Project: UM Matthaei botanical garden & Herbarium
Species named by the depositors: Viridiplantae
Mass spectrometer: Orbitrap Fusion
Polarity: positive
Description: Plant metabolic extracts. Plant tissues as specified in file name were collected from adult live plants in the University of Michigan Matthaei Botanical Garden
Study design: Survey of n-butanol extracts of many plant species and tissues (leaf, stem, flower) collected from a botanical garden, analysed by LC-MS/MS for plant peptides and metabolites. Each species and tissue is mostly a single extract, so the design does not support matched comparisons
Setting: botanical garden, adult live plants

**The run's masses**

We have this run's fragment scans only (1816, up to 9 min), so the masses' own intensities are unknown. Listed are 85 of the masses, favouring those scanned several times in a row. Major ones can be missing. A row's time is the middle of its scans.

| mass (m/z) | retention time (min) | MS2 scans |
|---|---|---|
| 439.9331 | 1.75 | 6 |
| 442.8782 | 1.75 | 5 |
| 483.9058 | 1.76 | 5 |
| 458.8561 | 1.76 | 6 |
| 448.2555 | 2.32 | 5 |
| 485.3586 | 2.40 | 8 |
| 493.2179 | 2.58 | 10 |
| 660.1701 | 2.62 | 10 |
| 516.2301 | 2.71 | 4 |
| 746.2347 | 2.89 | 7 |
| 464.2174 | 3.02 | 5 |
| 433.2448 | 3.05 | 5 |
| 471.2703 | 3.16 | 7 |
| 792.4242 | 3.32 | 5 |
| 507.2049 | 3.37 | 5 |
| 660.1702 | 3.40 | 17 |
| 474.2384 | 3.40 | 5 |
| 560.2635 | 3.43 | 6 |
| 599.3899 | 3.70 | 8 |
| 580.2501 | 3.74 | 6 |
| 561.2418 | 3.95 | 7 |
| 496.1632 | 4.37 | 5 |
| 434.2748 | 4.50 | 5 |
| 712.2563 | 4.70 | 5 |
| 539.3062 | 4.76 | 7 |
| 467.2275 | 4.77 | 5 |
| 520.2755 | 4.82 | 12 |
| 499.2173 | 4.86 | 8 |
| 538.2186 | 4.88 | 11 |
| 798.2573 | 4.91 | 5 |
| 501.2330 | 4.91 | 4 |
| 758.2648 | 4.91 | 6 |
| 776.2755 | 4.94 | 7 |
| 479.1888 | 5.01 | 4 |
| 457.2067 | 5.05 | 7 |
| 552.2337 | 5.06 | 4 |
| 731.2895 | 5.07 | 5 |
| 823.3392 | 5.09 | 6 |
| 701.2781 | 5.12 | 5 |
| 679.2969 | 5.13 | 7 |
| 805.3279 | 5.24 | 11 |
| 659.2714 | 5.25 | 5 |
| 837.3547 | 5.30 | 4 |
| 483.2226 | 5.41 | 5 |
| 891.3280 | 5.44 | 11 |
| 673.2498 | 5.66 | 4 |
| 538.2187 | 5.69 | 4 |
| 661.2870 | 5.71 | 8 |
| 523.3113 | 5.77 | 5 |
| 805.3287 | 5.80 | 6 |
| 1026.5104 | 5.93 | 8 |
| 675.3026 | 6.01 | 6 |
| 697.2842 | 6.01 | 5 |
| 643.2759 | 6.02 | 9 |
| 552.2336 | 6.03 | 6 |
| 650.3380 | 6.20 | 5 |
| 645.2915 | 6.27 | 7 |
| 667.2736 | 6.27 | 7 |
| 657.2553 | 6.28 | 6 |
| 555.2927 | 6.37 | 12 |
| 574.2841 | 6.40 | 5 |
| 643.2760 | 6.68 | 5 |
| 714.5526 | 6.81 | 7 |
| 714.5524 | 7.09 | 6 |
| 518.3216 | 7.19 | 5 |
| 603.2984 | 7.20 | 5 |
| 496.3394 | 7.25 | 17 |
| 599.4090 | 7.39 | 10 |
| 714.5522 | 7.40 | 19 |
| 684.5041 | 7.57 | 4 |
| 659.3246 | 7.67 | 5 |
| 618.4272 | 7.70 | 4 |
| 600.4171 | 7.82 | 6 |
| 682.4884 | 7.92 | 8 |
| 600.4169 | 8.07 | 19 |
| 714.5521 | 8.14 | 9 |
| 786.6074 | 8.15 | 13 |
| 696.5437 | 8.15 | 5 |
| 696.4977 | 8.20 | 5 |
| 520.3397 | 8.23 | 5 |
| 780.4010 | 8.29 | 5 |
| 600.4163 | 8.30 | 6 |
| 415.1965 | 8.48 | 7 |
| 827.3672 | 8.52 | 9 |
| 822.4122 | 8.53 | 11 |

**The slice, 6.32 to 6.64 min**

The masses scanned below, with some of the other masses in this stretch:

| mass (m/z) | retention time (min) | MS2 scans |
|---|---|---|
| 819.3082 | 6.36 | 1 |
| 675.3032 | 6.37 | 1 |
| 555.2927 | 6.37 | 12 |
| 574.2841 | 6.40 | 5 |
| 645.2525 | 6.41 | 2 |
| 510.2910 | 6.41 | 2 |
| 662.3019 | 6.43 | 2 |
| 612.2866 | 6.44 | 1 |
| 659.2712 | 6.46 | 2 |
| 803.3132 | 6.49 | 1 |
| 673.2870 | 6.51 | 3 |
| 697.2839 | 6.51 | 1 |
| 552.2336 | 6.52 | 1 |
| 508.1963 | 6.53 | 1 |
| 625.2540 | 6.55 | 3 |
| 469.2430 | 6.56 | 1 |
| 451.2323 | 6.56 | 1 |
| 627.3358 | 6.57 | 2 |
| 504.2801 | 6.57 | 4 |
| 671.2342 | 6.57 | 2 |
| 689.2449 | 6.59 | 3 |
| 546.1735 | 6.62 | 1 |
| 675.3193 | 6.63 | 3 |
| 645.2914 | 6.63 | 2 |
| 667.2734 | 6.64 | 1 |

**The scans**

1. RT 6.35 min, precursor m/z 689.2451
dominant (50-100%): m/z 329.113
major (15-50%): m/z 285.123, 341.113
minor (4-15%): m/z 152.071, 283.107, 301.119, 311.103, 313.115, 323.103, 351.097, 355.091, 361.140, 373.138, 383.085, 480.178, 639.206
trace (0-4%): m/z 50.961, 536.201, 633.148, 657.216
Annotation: Ranked ion formulas (unconfirmed): C35H37N4O11+, score 0.11. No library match.

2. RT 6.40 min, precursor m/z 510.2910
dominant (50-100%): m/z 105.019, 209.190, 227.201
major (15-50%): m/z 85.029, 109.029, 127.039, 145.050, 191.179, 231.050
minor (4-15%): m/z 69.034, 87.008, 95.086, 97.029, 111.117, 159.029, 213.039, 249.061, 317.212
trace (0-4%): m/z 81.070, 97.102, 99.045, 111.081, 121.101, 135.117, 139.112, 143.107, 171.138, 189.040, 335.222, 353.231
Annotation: Tentative composition C23H44NO11+. This ion alone may not settle the call.
Fragment ions: 317.212 C20H29O3+; 249.061 C9H13O8+; 231.050 C9H11O7+; 227.201 C14H27O2+; 213.039 C9H9O6+; 209.190 C14H25O+; 191.179 C14H23+; 159.029 C6H7O5+; 145.050 C6H9O4+; 127.039 C6H7O3+; 111.117 C8H15+; 109.029 C6H5O2+; 105.019 C3H5O4+; 97.029 C5H5O2+; 95.086 C7H11+; 87.008 C3H3O3+; 85.029 C4H5O2+; 69.034 C4H5O+

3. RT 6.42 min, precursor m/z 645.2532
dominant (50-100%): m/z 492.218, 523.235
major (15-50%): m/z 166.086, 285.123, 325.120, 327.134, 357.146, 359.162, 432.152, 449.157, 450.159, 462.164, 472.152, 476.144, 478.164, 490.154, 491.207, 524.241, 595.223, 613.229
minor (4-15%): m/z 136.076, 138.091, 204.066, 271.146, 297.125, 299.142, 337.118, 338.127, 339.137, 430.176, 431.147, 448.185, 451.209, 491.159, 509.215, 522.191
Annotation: Ion formula C33H41O13+; adduct and structure open. This scan alone may not settle the call.

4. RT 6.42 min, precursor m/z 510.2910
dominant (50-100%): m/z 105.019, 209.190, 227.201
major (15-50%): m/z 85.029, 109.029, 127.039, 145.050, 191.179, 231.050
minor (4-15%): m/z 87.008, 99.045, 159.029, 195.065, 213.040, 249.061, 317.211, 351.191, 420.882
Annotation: Ranked ion formulas (unconfirmed): C23H44NO11+, score 0.90. The first would be C23H40O11 as [M+NH4]+. If C23H44NO11+: fragment formulas: 317.211 C20H29O3+, 249.061 C9H13O8+, 231.050 C9H11O7+, 227.201 C14H27O2+, 213.040 C9H9O6+, 209.190 C14H25O+, 195.065 C10H11O4+, 191.179 C14H23+, 159.029 C6H7O5+, 145.050 C6H9O4+, 127.039 C6H7O3+, 109.029 C6H5O2+, 105.019 C3H5O4+, 99.045 C5H7O2+, 87.008 C3H3O3+, 85.029 C4H5O2+. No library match.

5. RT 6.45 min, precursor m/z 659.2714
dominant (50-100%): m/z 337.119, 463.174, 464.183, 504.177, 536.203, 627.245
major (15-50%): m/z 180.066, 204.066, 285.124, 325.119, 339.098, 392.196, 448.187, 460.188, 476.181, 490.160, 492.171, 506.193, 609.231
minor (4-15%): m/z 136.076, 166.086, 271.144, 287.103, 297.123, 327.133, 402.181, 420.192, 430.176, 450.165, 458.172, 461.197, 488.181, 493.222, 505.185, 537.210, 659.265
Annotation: Ion C35H39N4O9+, likely [M+H]+ of C35H38N4O9; structure open. This scan alone may not settle the call.
Chance of each structure for C35H38N4O9 [M+H]+: COC(=O)C1C(=O)c2c([nH]c(Cc3[nH]c(C=O)c(C)c3CCO)c2C)C1c1[nH]c(C=C2NC(=O)C(C3CO3)=C2C)c(C)c1CCC(=O)O (in silico) 11%; something else 89%
Fragment ions: 659.265 C35H39N4O9+ precursor; 627.245 C34H35N4O8+ loss of CH4O; 537.210 C28H31N3O8+•; 536.203 C28H30N3O8+; 506.193 C27H28N3O7+; 505.185 C29H29O8+; 504.177 C27H26N3O7+; 490.160 C26H24N3O7+; 488.181 C27H26N3O6+; 476.181 C26H26N3O6+; 464.183 C25H26N3O6+; 458.172 C26H24N3O5+; 450.165 C24H24N3O6+; 448.187 C25H26N3O5+; 430.176 C25H24N3O4+; 420.192 C24H26N3O4+; 402.181 C24H24N3O3+; 392.196 C23H26N3O3+; 339.098 C18H15N2O5+; 337.119 C19H17N2O4+; 325.119 C18H17N2O4+; 297.123 C17H17N2O3+; 287.103 C15H15N2O4+; 285.124 C16H17N2O3+; 271.144 C16H19N2O2+; 204.066 C11H10NO3+; 180.066 C9H10NO3+; 166.086 C9H12NO2+; 136.076 C8H10NO+

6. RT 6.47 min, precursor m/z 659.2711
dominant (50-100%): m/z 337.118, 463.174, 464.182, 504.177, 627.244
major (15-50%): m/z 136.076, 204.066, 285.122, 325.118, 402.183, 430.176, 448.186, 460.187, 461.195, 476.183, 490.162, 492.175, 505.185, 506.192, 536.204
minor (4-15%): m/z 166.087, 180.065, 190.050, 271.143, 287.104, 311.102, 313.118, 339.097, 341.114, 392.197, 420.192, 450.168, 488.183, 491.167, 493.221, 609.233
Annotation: Ion C35H39N4O9+, likely [M+H]+ of C35H38N4O9; structure open. This scan alone may not settle the call.
Chance of each structure for C35H38N4O9 [M+H]+: COC(=O)C1C(=O)c2c([nH]c(Cc3[nH]c(C=O)c(C)c3CCO)c2C)C1c1[nH]c(C=C2NC(=O)C(C3CO3)=C2C)c(C)c1CCC(=O)O (in silico) 11%; something else 89%
Fragment ions: 627.244 C34H35N4O8+ loss of CH4O; 536.204 C28H30N3O8+; 506.192 C27H28N3O7+; 504.177 C27H26N3O7+; 490.162 C26H24N3O7+; 488.183 C27H26N3O6+; 476.183 C26H26N3O6+; 464.182 C25H26N3O6+; 460.187 C26H26N3O5+; 448.186 C25H26N3O5+; 430.176 C25H24N3O4+; 420.192 C24H26N3O4+; 402.183 C24H24N3O3+; 392.197 C23H26N3O3+; 341.114 C18H17N2O5+; 339.097 C18H15N2O5+; 337.118 C19H17N2O4+; 325.118 C18H17N2O4+; 313.118 C17H17N2O4+; 311.102 C17H15N2O4+; 287.104 C15H15N2O4+; 271.143 C16H19N2O2+; 204.066 C11H10NO3+; 190.050 C10H8NO3+; 180.065 C9H10NO3+; 166.087 C9H12NO2+; 136.076 C8H10NO+

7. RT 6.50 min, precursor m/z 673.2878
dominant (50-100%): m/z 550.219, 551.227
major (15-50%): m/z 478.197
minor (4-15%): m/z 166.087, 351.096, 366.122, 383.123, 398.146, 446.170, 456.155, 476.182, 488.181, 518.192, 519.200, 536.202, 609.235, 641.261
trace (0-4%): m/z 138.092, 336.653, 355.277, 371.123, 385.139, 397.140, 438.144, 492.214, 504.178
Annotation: Ion C36H41N4O9+, likely [M+H]+ of C36H40N4O9; structure open. Likely class: Tetrapyrroles and derivatives.
Fragment ions: 641.261 C35H37N4O8+ loss of CH4O; 609.235 C34H33N4O7+; 551.227 C31H35O9+; 550.219 C29H32N3O8+; 536.202 C28H30N3O8+; 518.192 C28H28N3O7+; 488.181 C27H26N3O6+; 478.197 C26H28N3O6+; 476.182 C26H26N3O6+; 456.155 C26H22N3O5+; 446.170 C25H24N3O5+; 398.146 C18H24NO9+; 166.087 C9H12NO2+

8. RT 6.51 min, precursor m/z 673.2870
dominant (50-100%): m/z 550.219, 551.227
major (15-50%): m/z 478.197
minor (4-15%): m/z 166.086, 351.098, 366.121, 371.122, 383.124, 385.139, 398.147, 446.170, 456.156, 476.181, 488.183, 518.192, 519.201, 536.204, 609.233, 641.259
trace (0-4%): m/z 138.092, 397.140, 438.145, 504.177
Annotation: Ion C36H41N4O9+, likely [M+H]+ of C36H40N4O9; structure open. Likely class: Tetrapyrroles and derivatives.
Fragment ions: 609.233 C34H33N4O7+; 550.219 C29H32N3O8+; 536.204 C28H30N3O8+; 518.192 C28H28N3O7+; 488.183 C27H26N3O6+; 478.197 C26H28N3O6+; 476.181 C26H26N3O6+; 456.156 C26H22N3O5+; 385.139 C20H21N2O6+; 383.124 C20H19N2O6+; 351.098 C19H15N2O5+; 166.086 C9H12NO2+

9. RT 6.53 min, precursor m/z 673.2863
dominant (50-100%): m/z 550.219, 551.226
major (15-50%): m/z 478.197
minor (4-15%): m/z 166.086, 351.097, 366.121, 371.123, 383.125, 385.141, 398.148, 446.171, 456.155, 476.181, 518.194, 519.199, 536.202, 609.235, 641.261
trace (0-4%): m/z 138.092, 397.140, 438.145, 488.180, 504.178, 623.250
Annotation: Ion C36H41N4O9+, likely [M+H]+ of C36H40N4O9; structure open. Likely class: Tetrapyrroles and derivatives.
Fragment ions: 641.261 C35H37N4O8+ loss of CH4O; 609.235 C34H33N4O7+; 550.219 C29H32N3O8+; 536.202 C28H30N3O8+; 478.197 C26H28N3O6+; 476.181 C26H26N3O6+; 456.155 C26H22N3O5+; 446.171 C25H24N3O5+; 385.141 C20H21N2O6+; 383.125 C20H19N2O6+; 351.097 C19H15N2O5+; 166.086 C9H12NO2+

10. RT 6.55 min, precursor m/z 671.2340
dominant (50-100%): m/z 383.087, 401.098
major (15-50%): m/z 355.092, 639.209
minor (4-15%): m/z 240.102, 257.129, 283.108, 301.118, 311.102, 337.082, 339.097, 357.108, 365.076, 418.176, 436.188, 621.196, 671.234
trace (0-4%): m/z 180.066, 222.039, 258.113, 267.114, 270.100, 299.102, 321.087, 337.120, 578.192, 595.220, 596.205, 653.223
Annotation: Tentative composition C35H35N4O10+. This ion alone may not settle the call.
Fragment ions: 671.234 C35H35N4O10+ precursor; 639.209 C34H31N4O9+ loss of CH4O; 436.188 C24H26N3O5+; 418.176 C24H24N3O4+; 401.098 C19H17N2O8+; 383.087 C19H15N2O7+; 365.076 C19H13N2O6+; 357.108 C18H17N2O6+; 355.092 C18H15N2O6+; 339.097 C18H15N2O5+; 337.082 C18H13N2O5+; 311.102 C17H15N2O4+; 301.118 C16H17N2O4+; 283.108 C16H15N2O3+; 257.129 C15H17N2O2+; 240.102 C15H14NO2+

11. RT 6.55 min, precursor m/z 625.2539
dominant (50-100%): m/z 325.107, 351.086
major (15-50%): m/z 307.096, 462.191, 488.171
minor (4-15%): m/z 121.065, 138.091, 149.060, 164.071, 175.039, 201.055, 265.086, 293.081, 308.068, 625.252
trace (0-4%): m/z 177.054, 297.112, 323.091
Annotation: [M+H]+ of C36H36N2O8; probably Grossamide or its isomer, COc1cc(C2Oc3c(OC)cc(C=CC(=O)NCCc4ccc(O)cc4)cc3C2C(=O)NCCc2ccc(O)cc2)ccc1O or a near isomer. Likely class: 2-arylbenzofuran flavonoids.
Chance of each structure for C36H36N2O8 [M+H]+: Grossamide or its isomer, COc1cc(C2Oc3c(OC)cc(C=CC(=O)NCCc4ccc(O)cc4)cc3C2C(=O)NCCc2ccc(O)cc2)ccc1O 37%; COc1cc(C=C(C(=O)NCCc2ccc(O)cc2)C(=Cc2ccc(O)c(OC)c2)C(=O)NCCc2ccc(O)cc2)ccc1O 5%; COc1cc(O)cc(C2Oc3c(OC)cc(C=CC(=O)NCCc4ccc(O)cc4)cc3C2C(=O)NCCc2ccc(O)cc2)c1 3%; something else 55%
Fragment ions: 625.252 C36H37N2O8+ precursor; 488.171 C28H26NO7+; 462.191 C27H28NO6+; 351.086 C20H15O6+; 325.107 C19H17O5+; 307.096 C19H15O4+; 293.081 C18H13O4+; 265.086 C17H13O3+; 201.055 C12H9O3+; 175.039 C10H7O3+; 164.071 C9H10NO2+; 149.060 C9H9O2+; 138.091 C8H12NO+; 121.065 C8H9O+

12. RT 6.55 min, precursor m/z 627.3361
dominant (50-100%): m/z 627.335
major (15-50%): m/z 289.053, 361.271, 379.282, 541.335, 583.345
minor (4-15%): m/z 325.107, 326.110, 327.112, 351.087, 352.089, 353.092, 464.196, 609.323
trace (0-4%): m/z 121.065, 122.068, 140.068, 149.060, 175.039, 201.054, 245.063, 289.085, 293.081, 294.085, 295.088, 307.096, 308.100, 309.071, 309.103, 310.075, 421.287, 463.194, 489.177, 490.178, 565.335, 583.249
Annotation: Ion C30H52NaO12+, likely [M+Na]+ of C30H52O12; structure open. This scan alone may not settle the call.
Fragment ions: 627.335 C30H52NaO12+ precursor; 583.345 C29H52NaO10+ loss of CO2; 565.335 C29H50NaO9+ loss of CH2O3; 541.335 C27H50NaO9+ loss of C3H2O3; 379.282 C21H40NaO4+; 361.271 C21H38NaO3+; 325.107 C19H17O5+; 307.096 C19H15O4+; 293.081 C18H13O4+; 289.053 C9H14NaO9+; 245.063 C8H14NaO7+; 175.039 C10H7O3+; 121.065 C8H9O+

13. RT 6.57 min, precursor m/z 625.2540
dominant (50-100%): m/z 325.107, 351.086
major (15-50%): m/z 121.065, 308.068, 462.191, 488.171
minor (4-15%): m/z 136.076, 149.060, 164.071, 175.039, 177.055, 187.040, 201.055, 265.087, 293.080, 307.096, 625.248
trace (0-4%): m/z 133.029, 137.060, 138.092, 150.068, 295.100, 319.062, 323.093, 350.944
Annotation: [M+H]+ of C36H36N2O8; probably Grossamide or its isomer, COc1cc(C2Oc3c(OC)cc(C=CC(=O)NCCc4ccc(O)cc4)cc3C2C(=O)NCCc2ccc(O)cc2)ccc1O or a near isomer. Likely class: 2-arylbenzofuran flavonoids.
Chance of each structure for C36H36N2O8 [M+H]+: Grossamide or its isomer, COc1cc(C2Oc3c(OC)cc(C=CC(=O)NCCc4ccc(O)cc4)cc3C2C(=O)NCCc2ccc(O)cc2)ccc1O 37%; COc1cc(C=C(C(=O)NCCc2ccc(O)cc2)C(=Cc2ccc(O)c(OC)c2)C(=O)NCCc2ccc(O)cc2)ccc1O 5%; COc1cc(O)cc(C2Oc3c(OC)cc(C=CC(=O)NCCc4ccc(O)cc4)cc3C2C(=O)NCCc2ccc(O)cc2)c1 3%; something else 55%
Fragment ions: 625.248 C36H37N2O8+ precursor; 488.171 C28H26NO7+; 462.191 C27H28NO6+; 351.086 C20H15O6+; 325.107 C19H17O5+; 308.068 C18H12O5+•; 265.087 C17H13O3+; 201.055 C12H9O3+; 187.040 C11H7O3+; 177.055 C10H9O3+; 175.039 C10H7O3+; 164.071 C9H10NO2+; 149.060 C9H9O2+; 136.076 C8H10NO+; 121.065 C8H9O+

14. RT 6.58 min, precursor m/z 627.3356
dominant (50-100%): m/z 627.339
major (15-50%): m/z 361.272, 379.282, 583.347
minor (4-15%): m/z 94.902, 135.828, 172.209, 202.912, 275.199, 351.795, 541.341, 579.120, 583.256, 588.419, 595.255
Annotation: Tentative composition C30H52NaO12+.

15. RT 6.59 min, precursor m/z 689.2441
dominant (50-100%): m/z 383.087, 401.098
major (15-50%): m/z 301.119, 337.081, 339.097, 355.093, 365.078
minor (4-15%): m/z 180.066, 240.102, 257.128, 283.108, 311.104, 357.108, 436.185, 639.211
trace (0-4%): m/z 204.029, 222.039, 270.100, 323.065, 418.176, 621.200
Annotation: Ion C35H37N4O11+, likely [M+H]+ of C35H36N4O11; structure open. Likely class: Tetrapyrroles and derivatives.
Fragment ions: 639.211 C34H31N4O9+; 401.098 C19H17N2O8+; 383.087 C19H15N2O7+; 365.078 C19H13N2O6+; 357.108 C18H17N2O6+; 355.093 C18H15N2O6+; 339.097 C18H15N2O5+; 337.081 C18H13N2O5+; 311.104 C17H15N2O4+; 301.119 C16H17N2O4+; 283.108 C16H15N2O3+; 240.102 C15H14NO2+; 180.066 C9H10NO3+

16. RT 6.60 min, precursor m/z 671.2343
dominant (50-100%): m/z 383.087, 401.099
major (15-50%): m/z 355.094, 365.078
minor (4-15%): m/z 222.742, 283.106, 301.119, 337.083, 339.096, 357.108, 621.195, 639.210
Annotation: Appears at about the same time as scan 15, and together they fit one molecule, C35H36N4O11, as [M+H]+ there and [M+H-H2O]+ here. The ion is then C35H35N4O10+.
Fragment ions: 639.210 C34H31N4O9+ loss of CH4O; 401.099 C19H17N2O8+; 383.087 C19H15N2O7+; 365.078 C19H13N2O6+; 357.108 C18H17N2O6+; 339.096 C15H17NO8+•; 337.083 C18H13N2O5+; 301.119 C16H17N2O4+

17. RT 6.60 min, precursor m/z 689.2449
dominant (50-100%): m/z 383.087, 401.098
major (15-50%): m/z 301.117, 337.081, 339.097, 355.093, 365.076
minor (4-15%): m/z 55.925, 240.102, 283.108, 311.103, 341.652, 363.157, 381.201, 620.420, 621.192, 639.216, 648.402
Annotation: Ion C35H37N4O11+, likely [M+H]+ of C35H36N4O11; structure open. Likely class: Tetrapyrroles and derivatives.
Fragment ions: 401.098 C19H17N2O8+; 383.087 C19H15N2O7+; 365.076 C19H13N2O6+; 355.093 C18H15N2O6+; 339.097 C18H15N2O5+; 337.081 C15H15NO8+•; 311.103 C17H15N2O4+; 301.117 C13H19NO7+•; 283.108 C16H15N2O3+; 240.102 C15H14NO2+

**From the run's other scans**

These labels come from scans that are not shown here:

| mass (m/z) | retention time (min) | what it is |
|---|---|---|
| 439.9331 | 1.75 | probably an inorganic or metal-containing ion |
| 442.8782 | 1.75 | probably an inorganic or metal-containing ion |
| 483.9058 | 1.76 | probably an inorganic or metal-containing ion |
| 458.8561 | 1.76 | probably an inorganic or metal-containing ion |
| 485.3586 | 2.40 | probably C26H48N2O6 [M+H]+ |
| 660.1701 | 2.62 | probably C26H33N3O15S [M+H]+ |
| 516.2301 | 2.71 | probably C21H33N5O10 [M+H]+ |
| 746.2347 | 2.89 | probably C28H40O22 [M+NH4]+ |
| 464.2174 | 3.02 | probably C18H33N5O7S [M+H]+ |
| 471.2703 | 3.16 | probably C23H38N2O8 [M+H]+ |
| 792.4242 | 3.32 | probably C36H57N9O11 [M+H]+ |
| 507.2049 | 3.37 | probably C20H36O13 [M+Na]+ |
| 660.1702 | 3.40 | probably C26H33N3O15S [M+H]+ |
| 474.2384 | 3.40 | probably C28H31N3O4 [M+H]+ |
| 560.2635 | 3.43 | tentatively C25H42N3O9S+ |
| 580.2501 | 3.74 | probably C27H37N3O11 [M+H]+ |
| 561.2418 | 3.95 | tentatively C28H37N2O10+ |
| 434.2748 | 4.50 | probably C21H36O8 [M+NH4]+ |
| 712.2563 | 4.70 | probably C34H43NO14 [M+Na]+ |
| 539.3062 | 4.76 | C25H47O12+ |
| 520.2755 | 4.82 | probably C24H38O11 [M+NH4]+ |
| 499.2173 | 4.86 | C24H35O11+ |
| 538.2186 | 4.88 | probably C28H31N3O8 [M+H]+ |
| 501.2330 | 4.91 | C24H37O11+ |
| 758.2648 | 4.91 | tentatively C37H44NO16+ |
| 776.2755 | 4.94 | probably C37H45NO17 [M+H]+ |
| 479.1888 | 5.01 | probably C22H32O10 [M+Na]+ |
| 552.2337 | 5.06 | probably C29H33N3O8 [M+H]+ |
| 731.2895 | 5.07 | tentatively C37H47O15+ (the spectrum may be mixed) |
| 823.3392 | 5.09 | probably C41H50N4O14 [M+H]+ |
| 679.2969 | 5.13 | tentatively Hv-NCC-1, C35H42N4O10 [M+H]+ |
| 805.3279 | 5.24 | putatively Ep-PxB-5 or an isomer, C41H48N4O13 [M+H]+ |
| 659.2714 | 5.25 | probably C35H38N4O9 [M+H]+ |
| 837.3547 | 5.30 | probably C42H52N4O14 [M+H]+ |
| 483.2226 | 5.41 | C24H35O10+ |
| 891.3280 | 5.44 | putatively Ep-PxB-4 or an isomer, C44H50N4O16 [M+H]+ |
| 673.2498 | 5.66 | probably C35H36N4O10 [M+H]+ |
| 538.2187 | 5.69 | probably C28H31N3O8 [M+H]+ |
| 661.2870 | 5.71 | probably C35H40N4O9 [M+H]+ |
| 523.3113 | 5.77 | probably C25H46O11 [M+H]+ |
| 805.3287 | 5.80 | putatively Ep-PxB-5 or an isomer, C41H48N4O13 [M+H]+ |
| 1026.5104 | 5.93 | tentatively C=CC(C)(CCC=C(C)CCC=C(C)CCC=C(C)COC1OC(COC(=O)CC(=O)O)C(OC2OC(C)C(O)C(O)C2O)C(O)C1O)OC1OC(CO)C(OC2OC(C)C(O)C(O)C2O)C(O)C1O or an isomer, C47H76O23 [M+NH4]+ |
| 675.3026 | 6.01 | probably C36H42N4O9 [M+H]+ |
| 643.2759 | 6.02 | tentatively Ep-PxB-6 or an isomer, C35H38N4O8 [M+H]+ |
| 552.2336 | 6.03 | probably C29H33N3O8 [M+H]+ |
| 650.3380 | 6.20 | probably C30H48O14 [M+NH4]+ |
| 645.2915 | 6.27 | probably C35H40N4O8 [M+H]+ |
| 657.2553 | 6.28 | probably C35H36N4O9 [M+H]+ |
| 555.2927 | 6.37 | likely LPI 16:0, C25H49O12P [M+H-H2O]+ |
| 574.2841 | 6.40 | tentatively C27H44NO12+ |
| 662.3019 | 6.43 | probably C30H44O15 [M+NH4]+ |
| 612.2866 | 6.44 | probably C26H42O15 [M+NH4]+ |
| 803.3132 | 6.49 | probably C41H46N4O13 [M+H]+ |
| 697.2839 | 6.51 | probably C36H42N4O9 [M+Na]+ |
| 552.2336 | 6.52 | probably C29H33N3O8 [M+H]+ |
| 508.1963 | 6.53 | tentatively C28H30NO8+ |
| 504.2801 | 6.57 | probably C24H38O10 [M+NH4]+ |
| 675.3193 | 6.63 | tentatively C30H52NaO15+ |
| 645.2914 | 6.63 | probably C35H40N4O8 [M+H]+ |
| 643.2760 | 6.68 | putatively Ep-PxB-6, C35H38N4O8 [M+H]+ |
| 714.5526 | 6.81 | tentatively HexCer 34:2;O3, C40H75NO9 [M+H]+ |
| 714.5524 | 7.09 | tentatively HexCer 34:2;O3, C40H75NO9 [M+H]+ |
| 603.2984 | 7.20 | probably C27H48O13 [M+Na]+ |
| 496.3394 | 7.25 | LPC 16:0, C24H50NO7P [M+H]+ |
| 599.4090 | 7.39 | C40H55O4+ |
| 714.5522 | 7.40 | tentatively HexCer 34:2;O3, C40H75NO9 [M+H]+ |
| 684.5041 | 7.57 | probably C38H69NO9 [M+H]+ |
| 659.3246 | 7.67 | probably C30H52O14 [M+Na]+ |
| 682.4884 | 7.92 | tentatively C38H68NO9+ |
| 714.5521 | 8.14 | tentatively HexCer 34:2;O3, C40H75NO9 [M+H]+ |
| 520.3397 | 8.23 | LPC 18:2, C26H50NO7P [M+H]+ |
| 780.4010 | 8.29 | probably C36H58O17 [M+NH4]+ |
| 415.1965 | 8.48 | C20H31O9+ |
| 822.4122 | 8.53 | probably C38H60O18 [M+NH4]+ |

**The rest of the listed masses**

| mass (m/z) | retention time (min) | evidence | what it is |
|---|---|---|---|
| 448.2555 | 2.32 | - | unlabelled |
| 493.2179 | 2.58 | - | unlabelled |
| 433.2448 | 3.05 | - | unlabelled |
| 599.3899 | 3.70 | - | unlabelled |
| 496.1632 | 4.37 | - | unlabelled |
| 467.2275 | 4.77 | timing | probably [M+H-2H2O]+ of the molecule that gives 520.2755 (C24H38O11) |
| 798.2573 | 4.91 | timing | probably [M+Na]+ of the molecule that gives 776.2755 (C37H45NO17) |
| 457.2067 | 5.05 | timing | probably [M+H]+ of the molecule that gives 479.1888 (C22H32O10) |
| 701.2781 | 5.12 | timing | probably [M+Na]+ of the molecule that gives 679.2969 (tentatively Hv-NCC-1) |
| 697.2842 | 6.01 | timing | probably [M+Na]+ of the molecule that gives 675.3026 (C36H42N4O9) |
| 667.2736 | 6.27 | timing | probably [M+Na]+ of the molecule that gives 645.2915 (C35H40N4O8) |
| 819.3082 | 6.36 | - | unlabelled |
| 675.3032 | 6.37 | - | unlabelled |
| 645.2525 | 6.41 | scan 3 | probably C33H41O13+ |
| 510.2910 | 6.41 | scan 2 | tentatively C23H44NO11+ |
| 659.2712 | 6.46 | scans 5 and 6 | probably C35H38N4O9 [M+H]+ |
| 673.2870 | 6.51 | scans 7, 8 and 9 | probably C36H40N4O9 [M+H]+ |
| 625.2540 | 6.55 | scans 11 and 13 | likely Grossamide or its isomer, C36H36N2O8 [M+H]+ |
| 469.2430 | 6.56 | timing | probably [M+H-H2O]+ of the molecule that gives 504.2801 (C24H38O10) |
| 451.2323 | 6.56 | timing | probably [M+H-2H2O]+ of the molecule that gives 504.2801 (C24H38O10) |
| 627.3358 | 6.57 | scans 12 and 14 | probably C30H52O12 [M+Na]+ |
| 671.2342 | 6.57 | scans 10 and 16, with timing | probably [M+H-H2O]+ of the molecule that gives 689.2449 (C35H36N4O11) |
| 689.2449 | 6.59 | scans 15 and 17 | probably C35H36N4O11 [M+H]+ |
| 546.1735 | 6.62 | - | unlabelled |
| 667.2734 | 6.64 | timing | probably [M+Na]+ of the molecule that gives 645.2914 (C35H40N4O8) |
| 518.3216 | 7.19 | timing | probably [M+Na]+ of the molecule that gives 496.3394 (LPC 16:0) |
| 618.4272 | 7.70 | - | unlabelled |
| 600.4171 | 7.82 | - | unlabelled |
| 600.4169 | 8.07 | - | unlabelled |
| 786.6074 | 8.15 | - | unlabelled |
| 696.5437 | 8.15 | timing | probably [M+H-H2O]+ of the molecule that gives 714.5521 (tentatively HexCer 34:2;O3) |
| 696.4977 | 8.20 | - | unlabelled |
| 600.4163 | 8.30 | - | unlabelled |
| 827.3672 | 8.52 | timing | probably [M+Na]+ of the molecule that gives 822.4122 (C38H60O18) |

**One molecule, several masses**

- At 4.82 min, 2 masses probably come from one molecule, C24H38O11: 520.2755 [M+NH4]+ and 467.2275 [M+H-2H2O]+.
- At 4.94 min, 2 masses probably come from one molecule, C37H45NO17: 776.2755 [M+H]+ and 798.2573 [M+Na]+.
- At 5.01 min, 2 masses probably come from one molecule, C22H32O10: 479.1888 [M+Na]+ and 457.2067 [M+H]+.
- At 5.13 min, 2 masses probably come from one molecule, tentatively Hv-NCC-1 (C35H42N4O10): 679.2969 [M+H]+ and 701.2781 [M+Na]+.
- At 6.01 min, 2 masses probably come from one molecule, C36H42N4O9: 675.3026 [M+H]+ and 697.2842 [M+Na]+.
- At 6.27 min, 2 masses probably come from one molecule, C35H40N4O8: 645.2915 [M+H]+ and 667.2736 [M+Na]+.
- At 6.57 min, 3 masses probably come from one molecule, C24H38O10: 504.2801 [M+NH4]+, 469.2430 [M+H-H2O]+ and 451.2323 [M+H-2H2O]+.
- At 6.59 min, 2 masses probably come from one molecule, C35H36N4O11: 689.2449 [M+H]+ and 671.2342 [M+H-H2O]+.
- At 6.63 min, 2 masses probably come from one molecule, C35H40N4O8: 645.2914 [M+H]+ and 667.2734 [M+Na]+.
- At 7.25 min, 2 masses probably come from one molecule, LPC 16:0 (C24H50NO7P): 496.3394 [M+H]+ and 518.3216 [M+Na]+.
- At 8.14 min, 2 masses probably come from one molecule, tentatively HexCer 34:2;O3 (C40H75NO9): 714.5521 [M+H]+ and 696.5437 [M+H-H2O]+.
- At 8.53 min, 2 masses probably come from one molecule, C38H60O18: 822.4122 [M+NH4]+ and 827.3672 [M+Na]+.